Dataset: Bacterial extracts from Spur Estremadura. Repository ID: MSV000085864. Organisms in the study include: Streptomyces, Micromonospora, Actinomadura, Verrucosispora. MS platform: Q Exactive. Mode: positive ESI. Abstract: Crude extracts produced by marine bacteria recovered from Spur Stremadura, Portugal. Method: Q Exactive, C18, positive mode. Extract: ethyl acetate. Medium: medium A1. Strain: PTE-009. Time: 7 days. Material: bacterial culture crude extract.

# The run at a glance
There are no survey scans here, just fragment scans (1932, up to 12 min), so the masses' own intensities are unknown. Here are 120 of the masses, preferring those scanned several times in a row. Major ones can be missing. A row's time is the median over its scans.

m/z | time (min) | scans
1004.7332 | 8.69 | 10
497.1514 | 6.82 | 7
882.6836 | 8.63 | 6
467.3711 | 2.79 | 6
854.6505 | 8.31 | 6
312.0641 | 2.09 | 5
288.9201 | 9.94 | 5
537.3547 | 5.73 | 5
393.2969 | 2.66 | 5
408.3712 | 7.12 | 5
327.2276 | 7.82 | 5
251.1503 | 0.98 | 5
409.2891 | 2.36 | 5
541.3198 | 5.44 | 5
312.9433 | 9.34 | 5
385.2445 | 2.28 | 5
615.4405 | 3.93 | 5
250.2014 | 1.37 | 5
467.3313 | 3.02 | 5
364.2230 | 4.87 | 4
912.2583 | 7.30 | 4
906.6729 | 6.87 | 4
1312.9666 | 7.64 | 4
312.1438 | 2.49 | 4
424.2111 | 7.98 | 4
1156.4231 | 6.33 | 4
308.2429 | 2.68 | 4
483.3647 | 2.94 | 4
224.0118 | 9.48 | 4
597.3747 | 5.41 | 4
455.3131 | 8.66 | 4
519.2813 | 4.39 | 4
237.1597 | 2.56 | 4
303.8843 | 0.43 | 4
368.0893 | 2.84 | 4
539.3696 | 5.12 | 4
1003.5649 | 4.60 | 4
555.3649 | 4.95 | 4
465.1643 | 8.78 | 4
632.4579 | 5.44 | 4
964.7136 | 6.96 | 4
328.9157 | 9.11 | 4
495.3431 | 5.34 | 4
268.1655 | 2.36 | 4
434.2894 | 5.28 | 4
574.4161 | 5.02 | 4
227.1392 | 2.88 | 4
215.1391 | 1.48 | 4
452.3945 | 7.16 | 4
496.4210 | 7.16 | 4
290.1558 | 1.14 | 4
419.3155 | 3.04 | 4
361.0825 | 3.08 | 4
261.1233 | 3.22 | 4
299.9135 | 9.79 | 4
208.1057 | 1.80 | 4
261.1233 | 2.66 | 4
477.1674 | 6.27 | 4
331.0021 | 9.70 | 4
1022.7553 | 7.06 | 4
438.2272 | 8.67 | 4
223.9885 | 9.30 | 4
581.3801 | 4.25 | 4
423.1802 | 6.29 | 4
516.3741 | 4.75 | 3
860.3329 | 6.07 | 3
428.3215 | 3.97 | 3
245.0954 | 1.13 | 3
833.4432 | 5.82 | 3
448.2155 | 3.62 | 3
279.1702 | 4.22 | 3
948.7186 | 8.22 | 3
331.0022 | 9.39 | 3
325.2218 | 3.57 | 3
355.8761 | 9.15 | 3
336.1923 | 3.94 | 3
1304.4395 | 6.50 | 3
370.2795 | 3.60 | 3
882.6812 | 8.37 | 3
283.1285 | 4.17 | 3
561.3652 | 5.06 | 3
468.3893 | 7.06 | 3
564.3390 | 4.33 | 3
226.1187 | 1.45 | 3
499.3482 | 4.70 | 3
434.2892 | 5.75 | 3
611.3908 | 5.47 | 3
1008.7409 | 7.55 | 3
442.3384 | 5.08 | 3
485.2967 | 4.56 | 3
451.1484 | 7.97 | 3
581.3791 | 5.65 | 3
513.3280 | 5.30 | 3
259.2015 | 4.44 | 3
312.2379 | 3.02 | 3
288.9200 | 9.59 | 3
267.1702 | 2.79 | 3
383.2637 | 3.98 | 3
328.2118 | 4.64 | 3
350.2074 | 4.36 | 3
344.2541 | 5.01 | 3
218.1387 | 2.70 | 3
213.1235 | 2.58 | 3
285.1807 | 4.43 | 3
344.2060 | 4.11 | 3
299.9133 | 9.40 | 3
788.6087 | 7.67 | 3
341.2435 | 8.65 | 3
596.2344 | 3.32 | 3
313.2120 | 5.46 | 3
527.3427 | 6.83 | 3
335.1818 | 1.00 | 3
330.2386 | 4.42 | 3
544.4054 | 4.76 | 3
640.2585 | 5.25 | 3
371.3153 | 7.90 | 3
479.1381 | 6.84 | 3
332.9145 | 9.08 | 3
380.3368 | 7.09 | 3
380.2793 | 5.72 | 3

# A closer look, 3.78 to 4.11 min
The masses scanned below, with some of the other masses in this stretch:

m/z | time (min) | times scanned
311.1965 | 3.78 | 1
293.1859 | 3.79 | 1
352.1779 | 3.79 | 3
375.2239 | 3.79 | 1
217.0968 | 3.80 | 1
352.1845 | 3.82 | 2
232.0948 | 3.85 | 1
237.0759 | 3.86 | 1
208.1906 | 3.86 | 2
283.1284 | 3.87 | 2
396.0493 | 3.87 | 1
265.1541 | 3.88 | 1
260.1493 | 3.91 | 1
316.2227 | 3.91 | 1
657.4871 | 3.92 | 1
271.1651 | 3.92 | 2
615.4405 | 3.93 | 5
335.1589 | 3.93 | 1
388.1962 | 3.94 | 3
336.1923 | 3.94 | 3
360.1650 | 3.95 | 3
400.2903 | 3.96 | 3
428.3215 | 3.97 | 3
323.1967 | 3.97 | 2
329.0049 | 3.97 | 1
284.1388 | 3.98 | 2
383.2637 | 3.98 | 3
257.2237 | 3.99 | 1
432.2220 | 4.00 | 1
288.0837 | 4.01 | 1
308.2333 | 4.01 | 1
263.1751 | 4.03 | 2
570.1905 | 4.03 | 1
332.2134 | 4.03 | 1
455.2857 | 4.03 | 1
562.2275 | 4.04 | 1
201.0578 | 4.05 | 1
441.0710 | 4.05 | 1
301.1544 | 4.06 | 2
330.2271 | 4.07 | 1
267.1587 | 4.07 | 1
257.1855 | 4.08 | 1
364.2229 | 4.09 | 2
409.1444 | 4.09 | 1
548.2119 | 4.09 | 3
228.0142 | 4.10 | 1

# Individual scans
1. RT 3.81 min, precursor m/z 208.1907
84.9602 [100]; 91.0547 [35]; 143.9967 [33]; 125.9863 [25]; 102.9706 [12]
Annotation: Ion formula probably C10H26NO3+. This spectrum alone may not be enough to confirm it. Much of the strong signal is not assigned to this ion.

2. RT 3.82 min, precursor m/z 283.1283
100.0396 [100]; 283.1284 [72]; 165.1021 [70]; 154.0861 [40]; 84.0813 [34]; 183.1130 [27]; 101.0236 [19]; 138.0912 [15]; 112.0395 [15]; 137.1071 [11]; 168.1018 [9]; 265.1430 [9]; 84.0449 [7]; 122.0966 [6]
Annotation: The ion is C13H19N2O5+.
Peak assignments: 84.0449 C4H6NO+ | 84.0813 C5H10N+ | 100.0396 C4H6NO2+ | 101.0236 C4H5O3+ | 112.0395 C5H6NO2+ | 122.0966 C8H12N+ | 137.1071 C8H13N2+ | 138.0912 C8H12NO+ | 154.0861 C8H12NO2+ | 165.1021 C9H13N2O+ | 168.1018 C9H14NO2+ | 183.1130 C9H15N2O2+ | 283.1284 C13H19N2O5+ precursor

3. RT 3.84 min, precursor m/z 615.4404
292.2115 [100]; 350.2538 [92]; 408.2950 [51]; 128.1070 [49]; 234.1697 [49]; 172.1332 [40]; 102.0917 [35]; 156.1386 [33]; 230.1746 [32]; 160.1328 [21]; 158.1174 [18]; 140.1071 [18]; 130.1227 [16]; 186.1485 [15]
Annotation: No confident formula. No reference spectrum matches.

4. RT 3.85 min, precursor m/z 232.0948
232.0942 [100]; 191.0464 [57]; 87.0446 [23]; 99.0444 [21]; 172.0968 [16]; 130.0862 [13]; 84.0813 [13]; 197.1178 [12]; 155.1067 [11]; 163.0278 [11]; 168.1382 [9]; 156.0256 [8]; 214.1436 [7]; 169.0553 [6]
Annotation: Small ions: 87.0446 C4H7O2+, 84.0813 C5H10N+. Possible markers: 84.0813 (lysine or pipecolate immonium). No confident formula. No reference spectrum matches.

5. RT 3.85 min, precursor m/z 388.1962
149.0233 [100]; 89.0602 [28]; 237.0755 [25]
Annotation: Likely formula C18H26O8 ([M+NH4]+, ion C18H30NO8+).
Peak assignments: 89.0602 C4H9O2+ | 149.0233 C8H5O3+

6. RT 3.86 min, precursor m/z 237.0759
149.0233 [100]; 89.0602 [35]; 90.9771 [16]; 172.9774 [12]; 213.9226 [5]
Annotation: Ion formula probably C12H13O5+.
Peak assignments: 89.0602 C4H9O2+ | 149.0233 C8H5O3+
Possible structures (probability): 2-[2-(2-hydroxyethoxy)ethoxycarbonyl]benzoic acid, O=C(O)c1ccccc1C(=O)OCCOCCO as [M+H-H2O]+ (0.30) | O=C1OCCOCCOC(=O)c2ccccc21 as [M+H]+ (0.06) | bis(2-hydroxyethyl) benzene-1,2-dicarboxylate, O=C(OCCO)c1ccccc1C(=O)OCCO as [M+H-H2O]+ (0.05) | O=C1OCCOCCOC(=O)c2ccc1cc2 as [M+H]+ (0.04) | 2-(2-ethenoxyethoxycarbonyl)benzoic acid, C=COCCOC(=O)c1ccccc1C(=O)O as [M+H]+ (0.04) | other (0.51)

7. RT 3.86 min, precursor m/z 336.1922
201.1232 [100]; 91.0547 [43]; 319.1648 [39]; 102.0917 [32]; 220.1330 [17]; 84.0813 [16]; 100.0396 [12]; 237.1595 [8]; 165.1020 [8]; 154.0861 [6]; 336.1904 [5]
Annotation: Likely formula C17H25N3O4 ([M+H]+, ion C17H26N3O4+).
Peak assignments: 84.0813 C5H10N+ | 91.0547 C7H7+ | 100.0396 C4H6NO2+ | 102.0917 C5H12NO+ | 154.0861 C8H12NO2+ | 165.1020 C9H13N2O+ | 201.1232 C9H17N2O3+ | 220.1330 C13H18NO2+ | 237.1595 C13H21N2O2+ | 319.1648 C17H23N2O4+ | 336.1904 C17H26N3O4+ precursor

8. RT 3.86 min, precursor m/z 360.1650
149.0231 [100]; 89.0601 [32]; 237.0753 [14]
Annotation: Tentatively bis[2-(2-hydroxyethoxy)ethyl] benzene-1,2-dicarboxylate, O=C(OCCOCCO)c1ccccc1C(=O)OCCOCCO or a related isomer (C16H22O8, [M+NH4]+). Class: Benzene and substituted derivatives.
Peak assignments: 89.0601 C4H9O2+ | 149.0231 C8H5O3+
Possible structures for C16H22O8 [M+NH4]+ (probability): bis[2-(2-hydroxyethoxy)ethyl] benzene-1,2-dicarboxylate, O=C(OCCOCCO)c1ccccc1C(=O)OCCOCCO (0.30) | other (0.70)

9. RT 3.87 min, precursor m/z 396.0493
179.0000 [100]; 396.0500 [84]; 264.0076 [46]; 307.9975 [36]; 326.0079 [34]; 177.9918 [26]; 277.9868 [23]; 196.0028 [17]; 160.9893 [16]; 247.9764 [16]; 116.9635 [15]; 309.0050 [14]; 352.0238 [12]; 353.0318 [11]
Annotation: Reads as iron adduct ion (FeC17H19NO5Na+).

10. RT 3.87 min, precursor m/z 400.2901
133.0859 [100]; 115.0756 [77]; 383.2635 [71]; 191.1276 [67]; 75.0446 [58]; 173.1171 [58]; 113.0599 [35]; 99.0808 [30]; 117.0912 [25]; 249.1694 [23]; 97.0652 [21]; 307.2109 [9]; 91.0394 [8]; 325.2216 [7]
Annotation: Likely formula C18H38O8 ([M+NH4]+, ion C18H42NO8+).
Peak assignments: 75.0446 C3H7O2+ | 91.0394 C3H7O3+ | 97.0652 C6H9O+ | 99.0808 C6H11O+ | 113.0599 C6H9O2+ | 115.0756 C6H11O2+ | 117.0912 C6H13O2+ | 133.0859 C6H13O3+ | 173.1171 C9H17O3+ | 191.1276 C9H19O4+ | 307.2109 C15H31O6+ | 325.2216 C15H33O7+ | 383.2635 C18H39O8+

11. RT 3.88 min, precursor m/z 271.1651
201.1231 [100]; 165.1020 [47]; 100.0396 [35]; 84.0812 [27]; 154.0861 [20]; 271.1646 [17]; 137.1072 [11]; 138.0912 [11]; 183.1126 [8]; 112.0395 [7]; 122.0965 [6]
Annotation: Likely formula C13H22N2O4 ([M+H]+, ion C13H23N2O4+).
Peak assignments: 84.0812 C5H10N+ | 100.0396 C4H6NO2+ | 112.0395 C5H6NO2+ | 122.0965 C8H12N+ | 137.1072 C8H13N2+ | 138.0912 C8H12NO+ | 154.0861 C8H12NO2+ | 165.1020 C9H13N2O+ | 183.1126 C9H15N2O2+ | 201.1231 C9H17N2O3+ | 271.1646 C13H23N2O4+ precursor

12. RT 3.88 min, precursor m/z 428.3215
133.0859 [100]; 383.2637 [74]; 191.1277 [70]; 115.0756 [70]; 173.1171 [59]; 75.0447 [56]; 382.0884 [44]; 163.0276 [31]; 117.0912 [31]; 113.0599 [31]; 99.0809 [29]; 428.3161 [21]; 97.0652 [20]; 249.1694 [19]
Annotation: Precursor loses C2H7N to 383.2637. Small ions: 75.0447 C3H7O2+. No confident formula. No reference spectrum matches.

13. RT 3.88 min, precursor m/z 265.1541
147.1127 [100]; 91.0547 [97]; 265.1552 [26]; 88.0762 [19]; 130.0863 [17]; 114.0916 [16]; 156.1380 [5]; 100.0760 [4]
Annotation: Likely formula C14H20N2O3 ([M+H]+, ion C14H21N2O3+). Class: Benzene and substituted derivatives.
Peak assignments: 88.0762 C4H10NO+ | 91.0547 C7H7+ | 100.0760 C5H10NO+ | 114.0916 C6H12NO+ | 130.0863 C6H12NO2+ | 147.1127 C6H15N2O2+ | 156.1380 C9H18NO+ | 265.1552 C14H21N2O3+ precursor
Possible structures for C14H20N2O3 [M+H]+ (probability): CC(=O)NCCCCN(O)C(=O)Cc1ccccc1 (in silico) (0.16) | other (0.84)

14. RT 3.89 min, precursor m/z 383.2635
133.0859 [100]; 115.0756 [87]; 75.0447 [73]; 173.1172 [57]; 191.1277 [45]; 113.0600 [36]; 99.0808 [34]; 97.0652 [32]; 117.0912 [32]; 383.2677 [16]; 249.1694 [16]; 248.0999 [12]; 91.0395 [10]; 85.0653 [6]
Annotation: Elutes with scan 10, and the two masses fit one molecule, C18H38O8, as [M+NH4]+ there and [M+H]+ here. So this ion is probably C18H39O8+.
Peak assignments: 75.0447 C3H7O2+ | 85.0653 C5H9O+ | 91.0395 C3H7O3+ | 97.0652 C6H9O+ | 99.0808 C6H11O+ | 113.0600 C6H9O2+ | 115.0756 C6H11O2+ | 117.0912 C6H13O2+ | 133.0859 C6H13O3+ | 173.1172 C9H17O3+ | 191.1277 C9H19O4+ | 249.1694 C12H25O5+ | 383.2677 C18H39O8+ precursor

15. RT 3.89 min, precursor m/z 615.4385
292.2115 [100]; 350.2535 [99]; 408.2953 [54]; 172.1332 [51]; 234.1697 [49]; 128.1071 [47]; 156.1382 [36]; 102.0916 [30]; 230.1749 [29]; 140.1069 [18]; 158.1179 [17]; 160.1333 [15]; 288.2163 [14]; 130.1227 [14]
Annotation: No confident formula. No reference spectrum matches.

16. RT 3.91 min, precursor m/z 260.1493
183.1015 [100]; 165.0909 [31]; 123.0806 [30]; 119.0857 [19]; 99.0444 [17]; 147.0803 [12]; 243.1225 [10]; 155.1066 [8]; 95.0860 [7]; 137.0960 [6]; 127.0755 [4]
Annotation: Likely formula C12H18O5 ([M+NH4]+, ion C12H22NO5+).
Peak assignments: 95.0860 C7H11+ | 99.0444 C5H7O2+ | 119.0857 C9H11+ | 123.0806 C8H11O+ | 127.0755 C7H11O2+ | 137.0960 C9H13O+ | 147.0803 C10H11O+ | 155.1066 C9H15O2+ | 165.0909 C10H13O2+ | 183.1015 C10H15O3+ | 243.1225 C12H19O5+
Possible structures for C12H18O5 [M+NH4]+ (probability): [(5R,10S)-10-methyl-2,7-dioxooxecan-5-yl] acetate, CC(=O)OC1CCC(=O)OC(C)CCC(=O)C1 (0.14) | other (0.86)

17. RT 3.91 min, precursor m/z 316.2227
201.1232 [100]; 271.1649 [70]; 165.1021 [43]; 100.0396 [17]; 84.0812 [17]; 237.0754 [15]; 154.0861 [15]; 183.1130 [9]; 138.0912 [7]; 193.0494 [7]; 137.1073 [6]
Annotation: Precursor loses C2H7N to 271.1649. Small ions: 84.0812 C5H10N+. Possible markers: 84.0812 (lysine or pipecolate immonium). Formula candidates: C15H30N3O4+ 0.19. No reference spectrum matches.

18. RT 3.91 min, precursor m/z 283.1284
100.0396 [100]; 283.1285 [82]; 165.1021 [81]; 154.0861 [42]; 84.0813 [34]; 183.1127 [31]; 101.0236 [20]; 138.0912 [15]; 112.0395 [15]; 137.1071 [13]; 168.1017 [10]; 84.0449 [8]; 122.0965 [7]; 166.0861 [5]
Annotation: The ion is C13H19N2O5+.
Peak assignments: 84.0449 C4H6NO+ | 84.0813 C5H10N+ | 100.0396 C4H6NO2+ | 101.0236 C4H5O3+ | 112.0395 C5H6NO2+ | 122.0965 C8H12N+ | 137.1071 C8H13N2+ | 138.0912 C8H12NO+ | 154.0861 C8H12NO2+ | 165.1021 C9H13N2O+ | 166.0861 C9H12NO2+ | 168.1017 C9H14NO2+ | 183.1127 C9H15N2O2+ | 283.1285 C13H19N2O5+ precursor

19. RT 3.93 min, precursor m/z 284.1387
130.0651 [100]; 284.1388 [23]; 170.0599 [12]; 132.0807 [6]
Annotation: Level 2: cyclo(L-Trp-L-Pro) | C16H17N3O2 | [M+H]+ | O=C1NC(Cc2c[nH]c3ccccc23)C(=O)N2CCCC12.
Peak assignments: 130.0651 C9H8N+ indolylmethyl (quinolinium) | 132.0807 C9H10N+ | 170.0599 C11H8NO+ | 284.1388 C16H18N3O2+ precursor

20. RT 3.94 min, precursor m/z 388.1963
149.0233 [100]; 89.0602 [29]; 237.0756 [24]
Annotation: Likely formula C18H26O8 ([M+NH4]+, ion C18H30NO8+).
Peak assignments: 89.0602 C4H9O2+ | 149.0233 C8H5O3+

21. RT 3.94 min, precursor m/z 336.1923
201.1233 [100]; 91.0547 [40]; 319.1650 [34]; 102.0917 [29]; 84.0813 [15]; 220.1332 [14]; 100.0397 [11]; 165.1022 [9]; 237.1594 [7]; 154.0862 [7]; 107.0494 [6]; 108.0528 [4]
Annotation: Likely formula C17H25N3O4 ([M+H]+, ion C17H26N3O4+).
Peak assignments: 84.0813 C5H10N+ | 91.0547 C7H7+ | 100.0397 C4H6NO2+ | 102.0917 C5H12NO+ | 107.0494 C7H7O+ | 154.0862 C8H12NO2+ | 165.1022 C9H13N2O+ | 201.1233 C9H17N2O3+ | 220.1332 C13H18NO2+ | 237.1594 C13H21N2O2+ | 319.1650 C17H23N2O4+

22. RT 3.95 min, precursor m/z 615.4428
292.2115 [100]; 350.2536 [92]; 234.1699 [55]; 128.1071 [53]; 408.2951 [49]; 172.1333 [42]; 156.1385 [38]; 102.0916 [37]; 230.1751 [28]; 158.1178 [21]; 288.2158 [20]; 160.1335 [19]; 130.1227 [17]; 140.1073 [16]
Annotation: No confident formula. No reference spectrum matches.

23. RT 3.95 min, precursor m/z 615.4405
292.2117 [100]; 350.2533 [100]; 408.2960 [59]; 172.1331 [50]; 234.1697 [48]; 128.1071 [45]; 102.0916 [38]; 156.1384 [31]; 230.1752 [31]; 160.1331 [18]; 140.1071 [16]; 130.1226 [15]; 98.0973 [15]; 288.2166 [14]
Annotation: Small ions: 98.0973 C6H12N+. No confident formula. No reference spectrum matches.

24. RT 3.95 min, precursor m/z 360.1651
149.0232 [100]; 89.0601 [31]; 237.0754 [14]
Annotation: Tentatively bis[2-(2-hydroxyethoxy)ethyl] benzene-1,2-dicarboxylate, O=C(OCCOCCO)c1ccccc1C(=O)OCCOCCO or a related isomer (C16H22O8, [M+NH4]+). Class: Benzene and substituted derivatives.
Peak assignments: 89.0601 C4H9O2+ | 149.0232 C8H5O3+
Possible structures for C16H22O8 [M+NH4]+ (probability): bis[2-(2-hydroxyethoxy)ethyl] benzene-1,2-dicarboxylate, O=C(OCCOCCO)c1ccccc1C(=O)OCCOCCO (0.30) | other (0.70)

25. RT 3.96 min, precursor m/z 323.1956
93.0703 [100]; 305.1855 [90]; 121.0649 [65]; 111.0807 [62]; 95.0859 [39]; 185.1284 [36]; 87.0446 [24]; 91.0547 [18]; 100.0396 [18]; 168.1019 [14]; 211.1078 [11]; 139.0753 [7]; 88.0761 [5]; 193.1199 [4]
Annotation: Ion formula probably C17H27N2O4+.
Peak assignments: 87.0446 C4H7O2+ | 88.0761 C4H10NO+ | 91.0547 C7H7+ | 93.0703 C7H9+ | 95.0859 C7H11+ | 100.0396 C4H6NO2+ | 111.0807 C7H11O+ | 121.0649 C8H9O+ | 139.0753 C8H11O2+ | 168.1019 C9H14NO2+ | 185.1284 C9H17N2O2+ | 193.1199 C7H17N2O4+ | 211.1078 C10H15N2O3+ | 305.1855 C17H25N2O3+

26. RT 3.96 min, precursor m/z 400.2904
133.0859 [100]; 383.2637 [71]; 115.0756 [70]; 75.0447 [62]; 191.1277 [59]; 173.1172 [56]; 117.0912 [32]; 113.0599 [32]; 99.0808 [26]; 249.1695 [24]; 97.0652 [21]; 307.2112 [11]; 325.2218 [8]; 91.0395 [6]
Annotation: Likely formula C18H38O8 ([M+NH4]+, ion C18H42NO8+).
Peak assignments: 75.0447 C3H7O2+ | 91.0395 C3H7O3+ | 97.0652 C6H9O+ | 99.0808 C6H11O+ | 113.0599 C6H9O2+ | 115.0756 C6H11O2+ | 117.0912 C6H13O2+ | 133.0859 C6H13O3+ | 173.1172 C9H17O3+ | 191.1277 C9H19O4+ | 307.2112 C15H31O6+ | 325.2218 C15H33O7+ | 383.2637 C18H39O8+

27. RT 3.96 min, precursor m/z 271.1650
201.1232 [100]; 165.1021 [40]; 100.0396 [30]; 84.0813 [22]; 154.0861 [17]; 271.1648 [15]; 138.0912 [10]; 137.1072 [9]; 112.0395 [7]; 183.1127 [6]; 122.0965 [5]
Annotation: Likely formula C13H22N2O4 ([M+H]+, ion C13H23N2O4+).
Peak assignments: 84.0813 C5H10N+ | 100.0396 C4H6NO2+ | 112.0395 C5H6NO2+ | 122.0965 C8H12N+ | 137.1072 C8H13N2+ | 138.0912 C8H12NO+ | 154.0861 C8H12NO2+ | 165.1021 C9H13N2O+ | 183.1127 C9H15N2O2+ | 201.1232 C9H17N2O3+ | 271.1648 C13H23N2O4+ precursor

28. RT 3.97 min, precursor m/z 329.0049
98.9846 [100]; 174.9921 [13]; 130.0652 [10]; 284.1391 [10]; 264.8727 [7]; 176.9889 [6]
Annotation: Likely formula C10H14N2O4S2 ([M+K]+, ion C10H14KN2O4S2+). A better scan would help confirm this.
Peak assignments: 98.9846 C2H4KO2+ | 130.0652 C9H8N+ | 174.9921 C6H4KN2O2+ | 176.9889 C6H6KN2S+

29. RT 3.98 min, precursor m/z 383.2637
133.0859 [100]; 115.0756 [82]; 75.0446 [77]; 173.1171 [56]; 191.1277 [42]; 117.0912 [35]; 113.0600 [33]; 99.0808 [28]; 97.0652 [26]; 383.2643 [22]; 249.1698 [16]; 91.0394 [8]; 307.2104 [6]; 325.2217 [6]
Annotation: Appears at about the same time as scan 10, and together they fit one molecule, C18H38O8, as [M+NH4]+ there and [M+H]+ here. That would make the ion C18H39O8+.
Peak assignments: 75.0446 C3H7O2+ | 91.0394 C3H7O3+ | 97.0652 C6H9O+ | 99.0808 C6H11O+ | 113.0600 C6H9O2+ | 115.0756 C6H11O2+ | 117.0912 C6H13O2+ | 133.0859 C6H13O3+ | 173.1171 C9H17O3+ | 191.1277 C9H19O4+ | 249.1698 C12H25O5+ | 307.2104 C15H31O6+ | 325.2217 C15H33O7+ | 383.2643 C18H39O8+ precursor

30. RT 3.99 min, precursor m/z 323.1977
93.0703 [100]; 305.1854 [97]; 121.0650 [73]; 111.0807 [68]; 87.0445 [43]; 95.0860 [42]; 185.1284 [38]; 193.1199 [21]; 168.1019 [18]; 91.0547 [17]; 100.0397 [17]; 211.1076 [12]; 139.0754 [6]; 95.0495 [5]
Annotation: Ion formula probably C17H27N2O4+.
Peak assignments: 87.0445 C4H7O2+ | 91.0547 C7H7+ | 93.0703 C7H9+ | 95.0495 C6H7O+ | 95.0860 C7H11+ | 100.0397 C4H6NO2+ | 111.0807 C7H11O+ | 121.0650 C8H9O+ | 139.0754 C8H11O2+ | 168.1019 C9H14NO2+ | 185.1284 C9H17N2O2+ | 193.1199 C7H17N2O4+ | 211.1076 C10H15N2O3+ | 305.1854 C17H25N2O3+

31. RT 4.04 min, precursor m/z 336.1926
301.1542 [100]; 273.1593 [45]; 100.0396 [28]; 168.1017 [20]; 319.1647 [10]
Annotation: Ion formula probably C17H26N3O4+.
Peak assignments: 100.0396 C4H6NO2+ | 168.1017 C9H14NO2+ | 273.1593 C16H21N2O2+ | 301.1542 C17H21N2O3+ | 319.1647 C17H23N2O4+

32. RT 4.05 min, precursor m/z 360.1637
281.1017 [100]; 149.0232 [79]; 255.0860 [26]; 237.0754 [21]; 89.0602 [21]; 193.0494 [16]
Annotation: Tentatively bis[2-(2-hydroxyethoxy)ethyl] benzene-1,3-dicarboxylate, O=C(OCCOCCO)c1cccc(C(=O)OCCOCCO)c1 or a related isomer (C16H22O8, [M+NH4]+).
Peak assignments: 89.0602 C4H9O2+ | 149.0232 C8H5O3+ | 193.0494 C10H9O4+ | 255.0860 C12H15O6+ | 281.1017 C14H17O6+

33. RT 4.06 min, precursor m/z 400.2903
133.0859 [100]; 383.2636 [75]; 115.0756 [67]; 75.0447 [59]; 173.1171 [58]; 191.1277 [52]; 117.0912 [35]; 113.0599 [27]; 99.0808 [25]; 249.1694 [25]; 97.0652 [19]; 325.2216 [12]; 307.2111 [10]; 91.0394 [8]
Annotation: Likely formula C18H38O8 ([M+NH4]+, ion C18H42NO8+).
Peak assignments: 75.0447 C3H7O2+ | 91.0394 C3H7O3+ | 97.0652 C6H9O+ | 99.0808 C6H11O+ | 113.0599 C6H9O2+ | 115.0756 C6H11O2+ | 117.0912 C6H13O2+ | 133.0859 C6H13O3+ | 173.1171 C9H17O3+ | 191.1277 C9H19O4+ | 307.2111 C15H31O6+ | 325.2216 C15H33O7+ | 383.2636 C18H39O8+

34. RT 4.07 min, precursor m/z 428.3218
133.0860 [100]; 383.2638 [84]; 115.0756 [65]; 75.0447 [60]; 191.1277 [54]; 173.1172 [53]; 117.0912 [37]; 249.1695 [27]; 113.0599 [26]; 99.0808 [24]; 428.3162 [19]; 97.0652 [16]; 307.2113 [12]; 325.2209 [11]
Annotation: Ion formula probably C20H46NO8+. This spectrum alone may not be enough to confirm it.
Peak assignments: 75.0447 C3H7O2+ | 97.0652 C6H9O+ | 99.0808 C6H11O+ | 113.0599 C6H9O2+ | 115.0756 C6H11O2+ | 117.0912 C6H13O2+ | 133.0860 C6H13O3+ | 173.1172 C9H17O3+ | 191.1277 C9H19O4+ | 325.2209 C15H33O7+ | 383.2638 C18H39O8+

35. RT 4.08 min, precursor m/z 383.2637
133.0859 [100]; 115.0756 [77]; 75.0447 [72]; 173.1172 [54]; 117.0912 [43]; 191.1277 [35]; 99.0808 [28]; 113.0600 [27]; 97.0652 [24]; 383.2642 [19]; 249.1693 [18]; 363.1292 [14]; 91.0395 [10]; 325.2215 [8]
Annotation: This mass peaks at the same time as that of scan 10, and the two masses fit one molecule, C18H38O8, as [M+NH4]+ there and [M+H]+ here. So this ion is probably C18H39O8+.
Peak assignments: 75.0447 C3H7O2+ | 91.0395 C3H7O3+ | 97.0652 C6H9O+ | 99.0808 C6H11O+ | 113.0600 C6H9O2+ | 115.0756 C6H11O2+ | 117.0912 C6H13O2+ | 133.0859 C6H13O3+ | 173.1172 C9H17O3+ | 191.1277 C9H19O4+ | 249.1693 C12H25O5+ | 325.2215 C15H33O7+ | 383.2642 C18H39O8+ precursor

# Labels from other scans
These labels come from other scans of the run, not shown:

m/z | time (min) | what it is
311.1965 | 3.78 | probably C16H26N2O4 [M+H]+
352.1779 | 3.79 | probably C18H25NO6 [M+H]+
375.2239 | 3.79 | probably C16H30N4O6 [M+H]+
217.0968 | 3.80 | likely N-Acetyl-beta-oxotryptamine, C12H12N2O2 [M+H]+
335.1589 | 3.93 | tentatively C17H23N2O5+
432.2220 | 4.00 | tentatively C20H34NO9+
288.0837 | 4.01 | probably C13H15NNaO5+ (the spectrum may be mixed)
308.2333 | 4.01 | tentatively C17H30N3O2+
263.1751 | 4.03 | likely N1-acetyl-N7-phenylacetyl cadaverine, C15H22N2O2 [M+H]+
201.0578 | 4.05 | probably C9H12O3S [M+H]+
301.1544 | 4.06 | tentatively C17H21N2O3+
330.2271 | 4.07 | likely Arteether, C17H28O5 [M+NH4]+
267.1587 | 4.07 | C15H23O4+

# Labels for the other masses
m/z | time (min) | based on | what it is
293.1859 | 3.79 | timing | probably [M+H-H2O]+ of the molecule that gives 311.1965 (C16H26N2O4)
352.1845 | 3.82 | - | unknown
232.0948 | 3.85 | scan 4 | unknown
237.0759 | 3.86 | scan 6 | tentatively C12H13O5+
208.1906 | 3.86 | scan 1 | tentatively C10H26NO3+ (the spectrum may be mixed)
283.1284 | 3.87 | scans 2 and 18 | C13H19N2O5+
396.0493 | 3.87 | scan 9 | probably an iron adduct ion
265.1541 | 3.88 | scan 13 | probably C14H20N2O3 [M+H]+
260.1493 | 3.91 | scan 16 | probably C12H18O5 [M+NH4]+
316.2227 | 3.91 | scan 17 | unknown
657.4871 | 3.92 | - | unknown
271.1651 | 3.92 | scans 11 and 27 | probably C13H22N2O4 [M+H]+
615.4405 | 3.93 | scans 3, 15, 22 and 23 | unknown
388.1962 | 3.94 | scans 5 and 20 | probably C18H26O8 [M+NH4]+
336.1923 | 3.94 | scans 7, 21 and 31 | probably C17H25N3O4 [M+H]+
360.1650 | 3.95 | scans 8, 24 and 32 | tentatively bis[2-(2-hydroxyethoxy)ethyl] benzene-1,2-dicarboxylate or an isomer, C16H22O8 [M+NH4]+, usually a lab contaminant
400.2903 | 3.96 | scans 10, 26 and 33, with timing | probably [M+NH4]+ of the molecule that gives 383.2637 (C18H38O8)
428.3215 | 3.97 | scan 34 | tentatively C20H46NO8+
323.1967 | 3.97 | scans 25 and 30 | tentatively C17H27N2O4+
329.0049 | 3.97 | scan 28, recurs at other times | probably C10H14N2O4S2 [M+K]+ (perhaps background, or a peak's tail)
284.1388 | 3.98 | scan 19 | putatively cyclo(L-Trp-L-Pro), C16H17N3O2 [M+H]+
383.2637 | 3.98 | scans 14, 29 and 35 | probably C18H38O8 [M+H]+
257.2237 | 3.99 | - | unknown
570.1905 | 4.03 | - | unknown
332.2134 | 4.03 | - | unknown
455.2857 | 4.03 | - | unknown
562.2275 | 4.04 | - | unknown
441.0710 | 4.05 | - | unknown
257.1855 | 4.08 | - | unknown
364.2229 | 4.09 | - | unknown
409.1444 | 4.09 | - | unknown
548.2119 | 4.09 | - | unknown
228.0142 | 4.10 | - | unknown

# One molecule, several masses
- At 3.78 min, 2 masses probably come from one molecule, C16H26N2O4: 311.1965 [M+H]+ and 293.1859 [M+H-H2O]+.
- At 3.98 min, 2 masses probably come from one molecule, C18H38O8: 383.2637 [M+H]+ and 400.2903 [M+NH4]+.